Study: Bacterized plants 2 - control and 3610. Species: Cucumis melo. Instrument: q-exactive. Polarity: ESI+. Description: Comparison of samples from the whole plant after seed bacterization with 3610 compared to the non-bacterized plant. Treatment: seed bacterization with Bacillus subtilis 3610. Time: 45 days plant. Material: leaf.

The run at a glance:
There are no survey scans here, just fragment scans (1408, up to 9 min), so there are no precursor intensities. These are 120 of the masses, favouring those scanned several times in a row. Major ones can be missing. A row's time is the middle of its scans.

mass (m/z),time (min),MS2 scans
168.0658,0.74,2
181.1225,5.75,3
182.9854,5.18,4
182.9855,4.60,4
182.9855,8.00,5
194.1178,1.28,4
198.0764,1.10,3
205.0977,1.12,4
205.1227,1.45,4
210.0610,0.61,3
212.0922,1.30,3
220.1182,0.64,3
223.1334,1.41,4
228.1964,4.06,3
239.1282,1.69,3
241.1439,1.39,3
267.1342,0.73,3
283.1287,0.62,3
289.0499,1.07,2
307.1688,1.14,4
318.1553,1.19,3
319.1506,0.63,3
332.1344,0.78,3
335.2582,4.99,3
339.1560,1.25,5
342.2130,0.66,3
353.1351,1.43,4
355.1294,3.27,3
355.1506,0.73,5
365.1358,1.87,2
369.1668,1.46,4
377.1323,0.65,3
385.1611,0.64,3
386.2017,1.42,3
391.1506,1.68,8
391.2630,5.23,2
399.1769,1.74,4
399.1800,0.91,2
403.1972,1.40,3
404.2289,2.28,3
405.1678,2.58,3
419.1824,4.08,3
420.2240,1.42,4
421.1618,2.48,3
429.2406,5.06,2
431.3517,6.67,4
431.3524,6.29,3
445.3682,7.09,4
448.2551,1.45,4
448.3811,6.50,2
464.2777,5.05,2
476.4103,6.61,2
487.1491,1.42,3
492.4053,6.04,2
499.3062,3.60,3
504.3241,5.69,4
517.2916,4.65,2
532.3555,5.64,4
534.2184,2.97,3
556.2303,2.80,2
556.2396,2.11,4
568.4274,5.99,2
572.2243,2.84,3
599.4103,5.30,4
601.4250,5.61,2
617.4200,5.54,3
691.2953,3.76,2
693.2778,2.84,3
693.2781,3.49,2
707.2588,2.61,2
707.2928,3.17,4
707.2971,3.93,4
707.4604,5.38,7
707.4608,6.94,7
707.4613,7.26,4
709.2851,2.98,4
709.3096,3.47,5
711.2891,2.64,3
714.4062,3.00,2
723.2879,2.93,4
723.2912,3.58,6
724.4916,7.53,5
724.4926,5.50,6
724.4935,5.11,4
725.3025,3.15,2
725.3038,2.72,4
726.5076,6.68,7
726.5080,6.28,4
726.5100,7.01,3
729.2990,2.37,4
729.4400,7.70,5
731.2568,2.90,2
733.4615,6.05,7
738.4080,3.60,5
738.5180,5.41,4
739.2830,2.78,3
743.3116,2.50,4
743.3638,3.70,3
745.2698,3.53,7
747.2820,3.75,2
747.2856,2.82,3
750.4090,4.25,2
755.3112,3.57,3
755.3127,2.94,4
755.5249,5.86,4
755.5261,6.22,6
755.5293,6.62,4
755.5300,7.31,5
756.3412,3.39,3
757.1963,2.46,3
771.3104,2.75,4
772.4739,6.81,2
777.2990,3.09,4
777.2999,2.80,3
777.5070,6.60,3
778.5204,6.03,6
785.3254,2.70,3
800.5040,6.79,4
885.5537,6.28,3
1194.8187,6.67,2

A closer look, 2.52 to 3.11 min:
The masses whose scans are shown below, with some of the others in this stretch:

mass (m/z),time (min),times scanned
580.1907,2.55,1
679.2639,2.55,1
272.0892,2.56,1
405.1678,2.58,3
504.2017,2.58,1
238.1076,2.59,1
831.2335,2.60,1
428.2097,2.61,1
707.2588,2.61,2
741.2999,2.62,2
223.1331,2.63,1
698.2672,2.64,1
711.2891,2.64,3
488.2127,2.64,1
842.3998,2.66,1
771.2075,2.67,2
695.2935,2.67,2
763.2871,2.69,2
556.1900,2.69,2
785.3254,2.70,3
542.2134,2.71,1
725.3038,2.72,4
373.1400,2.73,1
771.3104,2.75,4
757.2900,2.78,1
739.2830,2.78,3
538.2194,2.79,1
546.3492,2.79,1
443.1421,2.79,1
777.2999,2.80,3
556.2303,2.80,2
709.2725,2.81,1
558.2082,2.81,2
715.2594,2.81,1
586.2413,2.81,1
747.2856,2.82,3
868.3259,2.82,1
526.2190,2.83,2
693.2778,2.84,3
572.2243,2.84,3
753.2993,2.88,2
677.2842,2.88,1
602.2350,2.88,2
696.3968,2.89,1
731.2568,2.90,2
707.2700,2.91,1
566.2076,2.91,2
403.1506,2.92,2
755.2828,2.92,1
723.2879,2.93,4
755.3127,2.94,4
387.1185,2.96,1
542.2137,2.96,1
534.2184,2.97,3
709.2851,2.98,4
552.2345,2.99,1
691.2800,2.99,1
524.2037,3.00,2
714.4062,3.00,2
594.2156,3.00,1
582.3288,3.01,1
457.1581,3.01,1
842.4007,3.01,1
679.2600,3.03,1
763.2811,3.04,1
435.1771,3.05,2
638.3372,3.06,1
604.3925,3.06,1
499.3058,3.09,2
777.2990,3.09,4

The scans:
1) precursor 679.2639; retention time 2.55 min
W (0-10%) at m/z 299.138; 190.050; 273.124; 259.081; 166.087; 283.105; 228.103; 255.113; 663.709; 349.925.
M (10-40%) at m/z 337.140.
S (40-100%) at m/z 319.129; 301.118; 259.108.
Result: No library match. Ranked ion formulas (unconfirmed): C37H40N2NaO9+, score 0.13.

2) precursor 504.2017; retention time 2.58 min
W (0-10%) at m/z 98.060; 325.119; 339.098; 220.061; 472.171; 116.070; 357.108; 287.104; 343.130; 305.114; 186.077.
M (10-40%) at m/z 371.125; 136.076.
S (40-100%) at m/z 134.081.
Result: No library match. Ranked ion formulas (unconfirmed): C21H34N3O9S+, score 0.09. Fragments with one fitting formula: 136.076 C8H10NO+, 134.081 C5H12NO3+, 116.070 C5H10NO2+, 98.060 C5H8NO+.

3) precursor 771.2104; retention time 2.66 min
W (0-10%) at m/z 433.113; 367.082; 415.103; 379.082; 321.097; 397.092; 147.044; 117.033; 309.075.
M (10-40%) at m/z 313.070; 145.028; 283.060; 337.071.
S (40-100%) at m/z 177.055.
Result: The ion is C37H39O18+. (p = 1.00). Likely class: Flavonoids.
Fragment ions: 117.033 = C8H5O+; 145.028 = C9H5O2+; 147.044 = C9H7O2+; 177.055 = C10H9O3+; 283.060 = C16H11O5+; 313.070 = C17H13O6+; 321.097 = C16H17O7+; 337.071 = C19H13O6+; 367.082 = C20H15O7+; 379.082 = C21H15O7+; 397.092 = C21H17O8+; 415.103 = C21H19O9+; 433.113 = C21H21O10+

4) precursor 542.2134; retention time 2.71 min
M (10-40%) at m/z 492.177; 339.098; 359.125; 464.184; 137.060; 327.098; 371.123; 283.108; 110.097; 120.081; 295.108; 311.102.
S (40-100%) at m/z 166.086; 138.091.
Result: C27H32N3O9+; most likely C27H31N3O9 as [M+H]+. No structure assigned. (p = 0.97).
Fragment ions: 110.097 = C7H12N+; 120.081 = C8H10N+; 137.060 = C8H9O2+; 138.091 = C8H12NO+; 166.086 = C9H12NO2+; 283.108 = C16H15N2O3+; 295.108 = C17H15N2O3+; 311.102 = C17H15N2O4+; 327.098 = C17H15N2O5+; 339.098 = C18H15N2O5+; 359.125 = C18H19N2O6+; 371.123 = C19H19N2O6+; 492.177 = C26H26N3O7+

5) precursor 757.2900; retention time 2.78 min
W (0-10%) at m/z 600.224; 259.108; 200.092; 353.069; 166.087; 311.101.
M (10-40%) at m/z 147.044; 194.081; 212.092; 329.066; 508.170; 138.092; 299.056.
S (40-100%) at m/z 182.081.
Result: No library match. No confident formula. Fragments with one fitting formula: 138.092 C8H12NO+.

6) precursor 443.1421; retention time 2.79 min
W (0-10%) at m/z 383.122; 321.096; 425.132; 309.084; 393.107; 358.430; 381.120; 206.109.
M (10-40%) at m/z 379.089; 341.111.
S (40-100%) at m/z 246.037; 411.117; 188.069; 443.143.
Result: Best ion formula, uncertain: C20H24N2NaO8+. This ion alone may not settle the call. (p = 0.70).
Fragment ions: 188.069 = C9H11NNaO2+; 246.037 = C10H9NNaO5+; 321.096 = C16H17O7+; 341.111 = C16H18N2NaO5+; 383.122 = C18H20N2NaO6+ loss of C2H4O2; 411.117 = C19H20N2NaO7+ loss of CH4O; 443.143 = C20H24N2NaO8+ (precursor)

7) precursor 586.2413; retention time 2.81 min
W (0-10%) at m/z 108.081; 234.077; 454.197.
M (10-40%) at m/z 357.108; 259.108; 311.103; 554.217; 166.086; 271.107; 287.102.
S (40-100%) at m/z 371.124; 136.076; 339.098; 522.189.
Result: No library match. No confident formula. Fragments with one fitting formula: 136.076 C8H10NO+, 108.081 C7H10N+. Often a marker: 136.076 (tyrosine immonium); isomers are possible.

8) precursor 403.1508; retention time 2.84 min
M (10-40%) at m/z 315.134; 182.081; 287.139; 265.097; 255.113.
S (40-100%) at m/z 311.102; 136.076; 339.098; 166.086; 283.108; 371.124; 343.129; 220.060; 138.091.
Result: C20H23N2O7+; most likely C20H22N2O7 as [M+H]+. No structure assigned. (p = 0.79).
Fragment ions: 136.076 = C8H10NO+; 138.091 = C8H12NO+; 166.086 = C9H12NO2+; 182.081 = C9H12NO3+; 220.060 = C11H10NO4+; 255.113 = C15H15N2O2+; 265.097 = C16H13N2O2+; 283.108 = C16H15N2O3+; 287.139 = C16H19N2O3+; 311.102 = C17H15N2O4+ loss of C3H8O3; 315.134 = C17H19N2O4+ loss of C3H4O3; 339.098 = C18H15N2O5+; 343.129 = C18H19N2O5+ loss of C2H4O2; 371.124 = C19H19N2O6+ loss of CH4O

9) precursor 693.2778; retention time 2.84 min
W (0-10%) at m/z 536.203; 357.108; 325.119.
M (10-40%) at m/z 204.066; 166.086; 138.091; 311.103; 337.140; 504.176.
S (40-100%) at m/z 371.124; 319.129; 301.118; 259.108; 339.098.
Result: C35H41N4O11+; most likely C35H40N4O11 as [M+H]+. No structure assigned. (p = 0.78).
Fragment ions: 138.091 = C8H12NO+; 166.086 = C9H12NO2+; 204.066 = C11H10NO3+; 259.108 = C14H15N2O3+; 301.118 = C16H17N2O4+; 311.103 = C17H15N2O4+; 319.129 = C16H19N2O5+; 325.119 = C18H17N2O4+; 337.140 = C16H21N2O6+; 339.098 = C18H15N2O5+; 357.108 = C18H17N2O6+; 371.124 = C19H19N2O6+; 504.176 = C27H26N3O7+; 536.203 = C28H30N3O8+

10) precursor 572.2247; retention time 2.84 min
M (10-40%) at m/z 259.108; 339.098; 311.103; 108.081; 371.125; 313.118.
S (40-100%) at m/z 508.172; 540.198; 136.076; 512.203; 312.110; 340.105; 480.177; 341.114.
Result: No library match. Ranked ion formulas (unconfirmed): C28H34N3O10+, score 0.17. Precursor loses CH4O to 540.198, C2H4O2 to 512.203. Fragments with one fitting formula: 136.076 C8H10NO+, 108.081 C7H10N+. Often a marker: 136.076 (tyrosine immonium); isomers are possible.

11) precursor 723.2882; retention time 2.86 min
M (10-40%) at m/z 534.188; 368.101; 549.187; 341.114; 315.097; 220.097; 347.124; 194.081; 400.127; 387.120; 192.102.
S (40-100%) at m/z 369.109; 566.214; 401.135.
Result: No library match. Ranked ion formulas (unconfirmed): C36H43N4O12+, score 0.10.

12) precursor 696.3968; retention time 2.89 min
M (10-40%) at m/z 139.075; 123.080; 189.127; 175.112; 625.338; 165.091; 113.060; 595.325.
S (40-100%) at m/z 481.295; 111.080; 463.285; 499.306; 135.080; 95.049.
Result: C36H58NO12+; most likely C36H54O12 as [M+NH4]+. No structure assigned. (p = 0.99). Likely class: Steroids and steroid derivatives.
Fragment ions: 95.049 = C6H7O+; 111.080 = C7H11O+; 113.060 = C6H9O2+; 123.080 = C8H11O+; 135.080 = C9H11O+; 139.075 = C8H11O2+; 165.091 = C10H13O2+; 175.112 = C12H15O+; 189.127 = C13H17O+; 499.306 = C30H43O6+; 595.325 = C35H47O8+; 625.338 = C36H49O9+
Possible structures for C36H54O12 [M+NH4]+ (probability): arvenin III, CC(C)(O)C=CC(=O)C(C)(O)C1C(O)CC2(C)C3CC=C4C(CC(OC5OC(CO)C(O)C(O)C5O)C(=O)C4(C)C)C3(C)C(=O)CC12C (12%); not listed (88%)

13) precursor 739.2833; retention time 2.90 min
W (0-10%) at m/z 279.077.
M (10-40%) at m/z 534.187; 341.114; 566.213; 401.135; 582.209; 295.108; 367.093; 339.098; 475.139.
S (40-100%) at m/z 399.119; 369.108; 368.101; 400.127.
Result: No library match. Ranked ion formulas (unconfirmed): C36H43N4O13+, score 0.09.

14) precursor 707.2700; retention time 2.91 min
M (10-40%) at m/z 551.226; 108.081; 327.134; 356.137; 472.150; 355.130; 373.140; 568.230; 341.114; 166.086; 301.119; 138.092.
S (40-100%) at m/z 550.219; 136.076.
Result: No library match. No confident formula. Fragments with one fitting formula: 138.092 C8H12NO+, 136.076 C8H10NO+, 108.081 C7H10N+. Often a marker: 136.076 (tyrosine immonium); isomers are possible.

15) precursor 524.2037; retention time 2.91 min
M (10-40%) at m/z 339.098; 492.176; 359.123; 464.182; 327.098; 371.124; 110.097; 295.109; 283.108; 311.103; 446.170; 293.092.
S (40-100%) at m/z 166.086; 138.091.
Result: C27H30N3O8+; most likely C27H29N3O8 as [M+H]+. No structure assigned. (p = 0.83).
Fragment ions: 110.097 = C7H12N+; 138.091 = C8H12NO+; 166.086 = C9H12NO2+; 283.108 = C16H15N2O3+; 293.092 = C17H13N2O3+; 295.109 = C17H15N2O3+; 311.103 = C17H15N2O4+; 327.098 = C17H15N2O5+; 339.098 = C18H15N2O5+; 359.123 = C18H19N2O6+; 371.124 = C19H19N2O6+; 446.170 = C25H24N3O5+ loss of C2H6O3; 464.182 = C25H26N3O6+ loss of C2H4O2; 492.176 = C26H26N3O7+ loss of CH4O

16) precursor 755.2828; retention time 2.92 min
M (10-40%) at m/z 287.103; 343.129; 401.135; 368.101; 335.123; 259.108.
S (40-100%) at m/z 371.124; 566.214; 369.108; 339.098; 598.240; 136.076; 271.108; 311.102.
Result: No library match. Ranked ion formulas (unconfirmed): C41H43N2O12+, score 0.18. Fragments with one fitting formula: 136.076 C8H10NO+. Often a marker: 136.076 (tyrosine immonium); isomers are possible.

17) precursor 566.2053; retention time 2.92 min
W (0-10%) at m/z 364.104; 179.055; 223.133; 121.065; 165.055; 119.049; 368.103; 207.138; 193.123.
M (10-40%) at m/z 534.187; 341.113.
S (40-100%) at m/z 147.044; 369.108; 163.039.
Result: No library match. Ranked ion formulas (unconfirmed): C27H36NO10S+, score 0.08. Fragments with one fitting formula: 121.065 C8H9O+.

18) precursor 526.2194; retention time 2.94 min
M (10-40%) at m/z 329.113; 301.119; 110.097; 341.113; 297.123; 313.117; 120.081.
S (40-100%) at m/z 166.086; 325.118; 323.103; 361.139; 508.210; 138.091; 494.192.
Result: C27H32N3O8+; most likely C27H31N3O8 as [M+H]+. No structure assigned. (p = 0.86). Likely class: Tetrapyrroles and derivatives.
Fragment ions: 110.097 = C7H12N+; 120.081 = C8H10N+; 138.091 = C8H12NO+; 166.086 = C9H12NO2+; 297.123 = C17H17N2O3+; 301.119 = C16H17N2O4+; 313.117 = C14H19NO7+•; 323.103 = C18H15N2O4+; 325.118 = C18H17N2O4+; 329.113 = C17H17N2O5+; 341.113 = C18H17N2O5+; 361.139 = C18H21N2O6+; 494.192 = C26H28N3O7+ loss of CH4O; 508.210 = C27H30N3O7+ loss of H2O

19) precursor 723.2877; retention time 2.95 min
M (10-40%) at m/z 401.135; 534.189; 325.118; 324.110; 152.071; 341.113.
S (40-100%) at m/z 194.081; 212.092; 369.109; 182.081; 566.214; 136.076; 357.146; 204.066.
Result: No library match. No confident formula. Fragments with one fitting formula: 152.071 C8H10NO2+, 136.076 C8H10NO+. Often a marker: 136.076 (tyrosine immonium); isomers are possible.

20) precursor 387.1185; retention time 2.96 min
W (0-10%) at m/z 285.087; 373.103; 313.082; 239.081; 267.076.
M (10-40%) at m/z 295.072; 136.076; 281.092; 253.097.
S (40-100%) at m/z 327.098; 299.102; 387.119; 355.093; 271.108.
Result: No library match. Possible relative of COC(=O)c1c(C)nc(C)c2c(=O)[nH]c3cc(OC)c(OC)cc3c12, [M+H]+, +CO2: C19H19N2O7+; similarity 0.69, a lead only. Ranked ion formulas (unconfirmed): C19H19N2O7+, score 0.89. If right, neutral C19H18N2O7, [M+H]+. Under C19H19N2O7+: fragments: 373.103 C18H17N2O7+, 355.093 C18H15N2O6+, 327.098 C17H15N2O5+, 313.082 C16H13N2O5+, 299.102 C16H15N2O4+, 295.072 C16H11N2O4+, 285.087 C15H13N2O4+, 281.092 C16H13N2O3+, 271.108 C15H15N2O3+, 267.076 C15H11N2O3+, 253.097 C15H13N2O2+, 239.081 C14H11N2O2+, 136.076 C8H10NO+. Precursor loses CH4O to 355.093, C2H4O2 to 327.098.

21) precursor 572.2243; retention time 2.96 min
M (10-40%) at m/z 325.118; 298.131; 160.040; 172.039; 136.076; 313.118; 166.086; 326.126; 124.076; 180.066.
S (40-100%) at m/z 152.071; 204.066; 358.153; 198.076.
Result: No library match. Ranked ion formulas (unconfirmed): C28H34N3O10+, score 0.17. Fragments with one fitting formula: 152.071 C8H10NO2+, 136.076 C8H10NO+, 124.076 C7H10NO+. Often a marker: 136.076 (tyrosine immonium); isomers are possible.

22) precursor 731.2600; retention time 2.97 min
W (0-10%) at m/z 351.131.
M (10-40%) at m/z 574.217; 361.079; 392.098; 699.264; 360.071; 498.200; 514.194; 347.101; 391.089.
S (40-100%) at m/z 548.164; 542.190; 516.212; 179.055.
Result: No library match. No confident formula.

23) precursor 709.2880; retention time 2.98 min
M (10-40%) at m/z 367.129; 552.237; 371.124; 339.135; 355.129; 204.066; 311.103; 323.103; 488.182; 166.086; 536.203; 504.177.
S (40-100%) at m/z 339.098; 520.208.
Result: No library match. Ranked ion formulas (unconfirmed): C39H41N4O9+, score 0.10.

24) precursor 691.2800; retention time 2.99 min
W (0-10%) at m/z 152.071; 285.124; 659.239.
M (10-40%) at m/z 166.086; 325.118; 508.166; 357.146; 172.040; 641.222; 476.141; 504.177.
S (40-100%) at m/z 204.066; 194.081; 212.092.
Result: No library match. No confident formula. Fragments with one fitting formula: 152.071 C8H10NO2+.

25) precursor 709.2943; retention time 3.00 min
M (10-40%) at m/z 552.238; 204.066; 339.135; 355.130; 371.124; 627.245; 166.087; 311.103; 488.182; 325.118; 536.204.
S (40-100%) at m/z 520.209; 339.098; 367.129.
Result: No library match. No confident formula.

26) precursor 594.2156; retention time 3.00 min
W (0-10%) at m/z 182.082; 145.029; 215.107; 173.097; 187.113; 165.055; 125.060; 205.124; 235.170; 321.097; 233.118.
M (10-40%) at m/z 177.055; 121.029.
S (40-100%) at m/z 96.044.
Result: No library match. Ranked ion formulas (unconfirmed): C23H36N3O15+, score 0.22. Fragments with one fitting formula: 96.044 C5H6NO+.

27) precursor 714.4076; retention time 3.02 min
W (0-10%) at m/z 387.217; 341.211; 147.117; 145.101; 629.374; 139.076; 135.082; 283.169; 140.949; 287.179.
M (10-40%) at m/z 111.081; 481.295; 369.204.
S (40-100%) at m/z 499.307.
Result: C36H60NO13+; most likely C36H56O13 as [M+NH4]+. No structure assigned.

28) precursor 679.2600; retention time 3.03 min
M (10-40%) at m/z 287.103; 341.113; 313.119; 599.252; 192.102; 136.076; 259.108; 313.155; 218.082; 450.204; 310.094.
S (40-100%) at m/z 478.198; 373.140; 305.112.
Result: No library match. No confident formula. Fragments with one fitting formula: 136.076 C8H10NO+. Often a marker: 136.076 (tyrosine immonium); isomers are possible.

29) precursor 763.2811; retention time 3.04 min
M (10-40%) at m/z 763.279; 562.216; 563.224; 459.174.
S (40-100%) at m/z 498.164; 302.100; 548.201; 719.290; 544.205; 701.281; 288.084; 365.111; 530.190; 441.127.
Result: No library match. No confident formula. Precursor loses CO2 to 719.290.

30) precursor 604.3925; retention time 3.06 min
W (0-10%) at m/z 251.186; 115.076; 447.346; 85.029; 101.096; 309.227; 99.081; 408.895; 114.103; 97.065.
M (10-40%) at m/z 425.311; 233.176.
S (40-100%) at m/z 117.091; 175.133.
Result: C27H58NO13+; most likely C27H54O13 as [M+NH4]+. No structure assigned. (p = 0.81).
Fragment ions: 115.076 = C6H11O2+; 117.091 = C6H13O2+; 175.133 = C9H19O3+; 233.176 = C12H25O4+; 251.186 = C12H27O5+; 425.311 = C21H45O8+
Possible structures for C27H54O13 [M+NH4]+ (probability): CC(O)COC(C)COC(C)COC(C)COC(C)COC(C)COC(C)COC1OC(CO)C(O)C(O)C1O (in silico) (14%); CC(CO)OCC(C)OCC(C)OCC(C)OCC(C)OCC(C)OCC(C)OC1OC(CO)C(O)C(O)C1O (in silico) (4%); not listed (82%)

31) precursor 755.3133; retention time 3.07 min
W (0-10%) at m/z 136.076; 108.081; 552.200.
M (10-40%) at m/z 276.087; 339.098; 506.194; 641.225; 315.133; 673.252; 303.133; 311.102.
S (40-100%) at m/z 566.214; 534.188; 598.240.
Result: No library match. No confident formula. Fragments with one fitting formula: 136.076 C8H10NO+, 108.081 C7H10N+.

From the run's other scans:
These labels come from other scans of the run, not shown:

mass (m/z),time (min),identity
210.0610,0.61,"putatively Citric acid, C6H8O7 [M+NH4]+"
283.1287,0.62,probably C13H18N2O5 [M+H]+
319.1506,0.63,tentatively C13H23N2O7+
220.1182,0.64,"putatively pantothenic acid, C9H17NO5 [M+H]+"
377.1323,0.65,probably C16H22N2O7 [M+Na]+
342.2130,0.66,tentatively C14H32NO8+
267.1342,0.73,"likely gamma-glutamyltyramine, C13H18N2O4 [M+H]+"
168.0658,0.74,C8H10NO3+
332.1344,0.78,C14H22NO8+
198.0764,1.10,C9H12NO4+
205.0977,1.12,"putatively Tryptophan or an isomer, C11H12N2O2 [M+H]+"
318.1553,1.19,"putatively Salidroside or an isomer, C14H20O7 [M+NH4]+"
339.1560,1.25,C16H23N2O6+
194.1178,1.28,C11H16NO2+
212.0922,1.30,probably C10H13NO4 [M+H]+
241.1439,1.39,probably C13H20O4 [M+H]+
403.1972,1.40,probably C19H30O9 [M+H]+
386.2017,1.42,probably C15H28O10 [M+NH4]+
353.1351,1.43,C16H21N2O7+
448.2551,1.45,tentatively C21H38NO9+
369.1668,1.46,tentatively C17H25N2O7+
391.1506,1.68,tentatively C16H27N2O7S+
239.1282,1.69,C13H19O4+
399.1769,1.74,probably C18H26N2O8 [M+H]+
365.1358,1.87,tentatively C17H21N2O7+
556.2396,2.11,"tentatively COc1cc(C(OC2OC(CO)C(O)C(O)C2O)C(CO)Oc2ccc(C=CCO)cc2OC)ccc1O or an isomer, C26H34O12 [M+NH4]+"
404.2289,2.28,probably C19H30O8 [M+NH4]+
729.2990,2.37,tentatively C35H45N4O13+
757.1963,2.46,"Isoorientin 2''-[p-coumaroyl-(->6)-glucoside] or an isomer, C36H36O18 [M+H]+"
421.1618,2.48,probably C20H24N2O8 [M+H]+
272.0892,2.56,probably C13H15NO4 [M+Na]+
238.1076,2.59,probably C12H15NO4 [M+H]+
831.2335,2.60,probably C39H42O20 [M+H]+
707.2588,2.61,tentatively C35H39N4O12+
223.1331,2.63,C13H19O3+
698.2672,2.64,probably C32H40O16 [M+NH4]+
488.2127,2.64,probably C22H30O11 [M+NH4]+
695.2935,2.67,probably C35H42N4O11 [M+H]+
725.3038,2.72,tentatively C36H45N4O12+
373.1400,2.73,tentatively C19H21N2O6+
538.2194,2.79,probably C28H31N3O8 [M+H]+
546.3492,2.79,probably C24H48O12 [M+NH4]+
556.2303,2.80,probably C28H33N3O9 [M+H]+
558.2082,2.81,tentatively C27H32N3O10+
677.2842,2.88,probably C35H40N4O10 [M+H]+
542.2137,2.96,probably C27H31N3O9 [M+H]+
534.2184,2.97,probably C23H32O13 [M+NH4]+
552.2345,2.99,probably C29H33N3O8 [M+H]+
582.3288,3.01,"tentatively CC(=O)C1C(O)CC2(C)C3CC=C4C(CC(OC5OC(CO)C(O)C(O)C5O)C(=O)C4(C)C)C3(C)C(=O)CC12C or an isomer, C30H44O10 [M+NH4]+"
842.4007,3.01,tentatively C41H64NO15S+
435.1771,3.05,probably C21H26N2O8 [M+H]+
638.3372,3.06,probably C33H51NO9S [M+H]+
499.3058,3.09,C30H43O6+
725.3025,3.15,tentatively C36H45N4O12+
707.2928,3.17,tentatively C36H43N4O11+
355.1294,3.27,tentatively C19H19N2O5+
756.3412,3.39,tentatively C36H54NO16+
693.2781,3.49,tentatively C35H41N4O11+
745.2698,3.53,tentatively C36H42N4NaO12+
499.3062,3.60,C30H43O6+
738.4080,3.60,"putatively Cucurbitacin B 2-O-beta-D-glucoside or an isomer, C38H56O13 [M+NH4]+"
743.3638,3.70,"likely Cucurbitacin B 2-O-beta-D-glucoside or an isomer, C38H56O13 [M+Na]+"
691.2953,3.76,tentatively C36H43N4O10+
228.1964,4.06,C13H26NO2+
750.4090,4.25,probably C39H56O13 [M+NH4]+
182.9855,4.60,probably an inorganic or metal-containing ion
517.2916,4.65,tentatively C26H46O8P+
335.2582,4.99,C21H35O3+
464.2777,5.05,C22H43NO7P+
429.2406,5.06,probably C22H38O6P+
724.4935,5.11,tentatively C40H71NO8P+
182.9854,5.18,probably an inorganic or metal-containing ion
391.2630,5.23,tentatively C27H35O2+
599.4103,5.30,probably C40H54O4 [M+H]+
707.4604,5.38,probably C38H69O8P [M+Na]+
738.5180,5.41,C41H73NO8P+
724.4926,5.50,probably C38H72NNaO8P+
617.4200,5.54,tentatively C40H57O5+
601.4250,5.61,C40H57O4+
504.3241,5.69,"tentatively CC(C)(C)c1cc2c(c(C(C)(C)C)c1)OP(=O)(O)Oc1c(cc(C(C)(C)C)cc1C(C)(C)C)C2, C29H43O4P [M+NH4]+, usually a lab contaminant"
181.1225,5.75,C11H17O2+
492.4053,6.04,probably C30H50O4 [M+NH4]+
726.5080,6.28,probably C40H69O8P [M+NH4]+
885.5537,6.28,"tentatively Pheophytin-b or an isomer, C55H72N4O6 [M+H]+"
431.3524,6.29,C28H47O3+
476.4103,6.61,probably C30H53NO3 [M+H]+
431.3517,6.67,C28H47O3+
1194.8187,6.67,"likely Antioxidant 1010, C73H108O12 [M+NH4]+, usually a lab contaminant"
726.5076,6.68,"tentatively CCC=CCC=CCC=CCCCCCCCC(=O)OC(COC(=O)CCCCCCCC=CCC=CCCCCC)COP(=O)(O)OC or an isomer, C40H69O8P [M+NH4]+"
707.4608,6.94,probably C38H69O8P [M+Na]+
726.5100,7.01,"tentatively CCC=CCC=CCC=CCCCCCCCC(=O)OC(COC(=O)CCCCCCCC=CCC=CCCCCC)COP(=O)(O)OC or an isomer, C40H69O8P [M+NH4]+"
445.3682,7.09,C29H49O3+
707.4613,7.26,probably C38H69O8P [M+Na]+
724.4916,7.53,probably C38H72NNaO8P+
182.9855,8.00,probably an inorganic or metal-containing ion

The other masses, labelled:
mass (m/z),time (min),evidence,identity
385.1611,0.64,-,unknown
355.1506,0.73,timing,probably [M+H]+ of the molecule that gives 377.1323 (C16H22N2O7)
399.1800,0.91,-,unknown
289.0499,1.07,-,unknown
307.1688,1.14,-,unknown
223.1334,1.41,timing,probably [M+H-H2O]+ of the molecule that gives 241.1439 (C13H20O4)
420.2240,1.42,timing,probably [M+NH4]+ of the molecule that gives 403.1972 (C19H30O9)
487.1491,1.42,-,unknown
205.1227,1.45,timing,probably [M+H-2H2O]+ of the molecule that gives 241.1439 (C13H20O4)
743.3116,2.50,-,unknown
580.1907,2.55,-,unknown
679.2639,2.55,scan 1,unknown
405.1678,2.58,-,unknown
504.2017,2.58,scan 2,unknown
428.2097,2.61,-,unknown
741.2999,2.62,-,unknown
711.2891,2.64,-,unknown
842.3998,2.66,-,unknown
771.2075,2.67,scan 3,C37H39O18+
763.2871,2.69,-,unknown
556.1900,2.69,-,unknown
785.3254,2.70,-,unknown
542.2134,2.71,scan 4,probably C27H31N3O9 [M+H]+
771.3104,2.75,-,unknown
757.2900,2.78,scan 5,unknown
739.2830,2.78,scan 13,unknown
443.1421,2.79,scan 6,tentatively C20H24N2NaO8+
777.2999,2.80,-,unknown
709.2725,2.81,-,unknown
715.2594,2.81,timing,probably [M+Na]+ of the molecule that gives 693.2778 (C35H40N4O11)
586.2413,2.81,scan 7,unknown
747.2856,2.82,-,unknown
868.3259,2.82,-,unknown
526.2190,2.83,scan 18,probably C27H31N3O8 [M+H]+
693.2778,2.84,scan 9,probably C35H40N4O11 [M+H]+
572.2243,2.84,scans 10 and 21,unknown
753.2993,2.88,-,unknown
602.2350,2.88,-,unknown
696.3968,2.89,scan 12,probably C36H54O12 [M+NH4]+
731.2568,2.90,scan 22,unknown
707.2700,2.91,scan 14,unknown
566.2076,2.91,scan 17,unknown
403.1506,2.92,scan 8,probably C20H22N2O7 [M+H]+
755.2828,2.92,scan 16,unknown
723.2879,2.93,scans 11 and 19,unknown
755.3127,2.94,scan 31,unknown
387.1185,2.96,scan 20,unknown
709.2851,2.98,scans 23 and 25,unknown
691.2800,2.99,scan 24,unknown
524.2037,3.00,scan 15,probably C27H29N3O8 [M+H]+
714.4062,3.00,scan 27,probably C36H56O13 [M+NH4]+
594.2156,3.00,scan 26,unknown
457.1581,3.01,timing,probably [M+Na]+ of the molecule that gives 435.1771 (C21H26N2O8)
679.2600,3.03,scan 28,unknown
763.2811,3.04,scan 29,unknown
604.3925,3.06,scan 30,probably C27H54O13 [M+NH4]+
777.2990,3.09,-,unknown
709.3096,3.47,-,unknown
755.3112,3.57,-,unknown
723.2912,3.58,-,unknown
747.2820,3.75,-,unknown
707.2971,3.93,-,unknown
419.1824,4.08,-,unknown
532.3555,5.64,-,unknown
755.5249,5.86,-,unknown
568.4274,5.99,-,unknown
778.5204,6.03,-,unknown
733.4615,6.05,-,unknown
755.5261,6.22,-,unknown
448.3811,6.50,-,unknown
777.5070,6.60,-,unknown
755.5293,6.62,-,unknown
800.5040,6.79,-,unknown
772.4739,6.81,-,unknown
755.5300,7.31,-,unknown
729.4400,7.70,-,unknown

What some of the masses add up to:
- At 0.65 min, 2 masses probably come from one molecule, C16H22N2O7: 377.1323 [M+Na]+ and 355.1506 [M+H]+.
- At 1.39 min, 3 masses probably come from one molecule, C13H20O4: 241.1439 [M+H]+, 223.1334 [M+H-H2O]+ and 205.1227 [M+H-2H2O]+.
- At 1.40 min, 2 masses probably come from one molecule, C19H30O9: 403.1972 [M+H]+ and 420.2240 [M+NH4]+.
- At 2.84 min, 2 masses probably come from one molecule, C35H40N4O11: 693.2778 [M+H]+ and 715.2594 [M+Na]+.
- At 3.05 min, 2 masses probably come from one molecule, C21H26N2O8: 435.1771 [M+H]+ and 457.1581 [M+Na]+.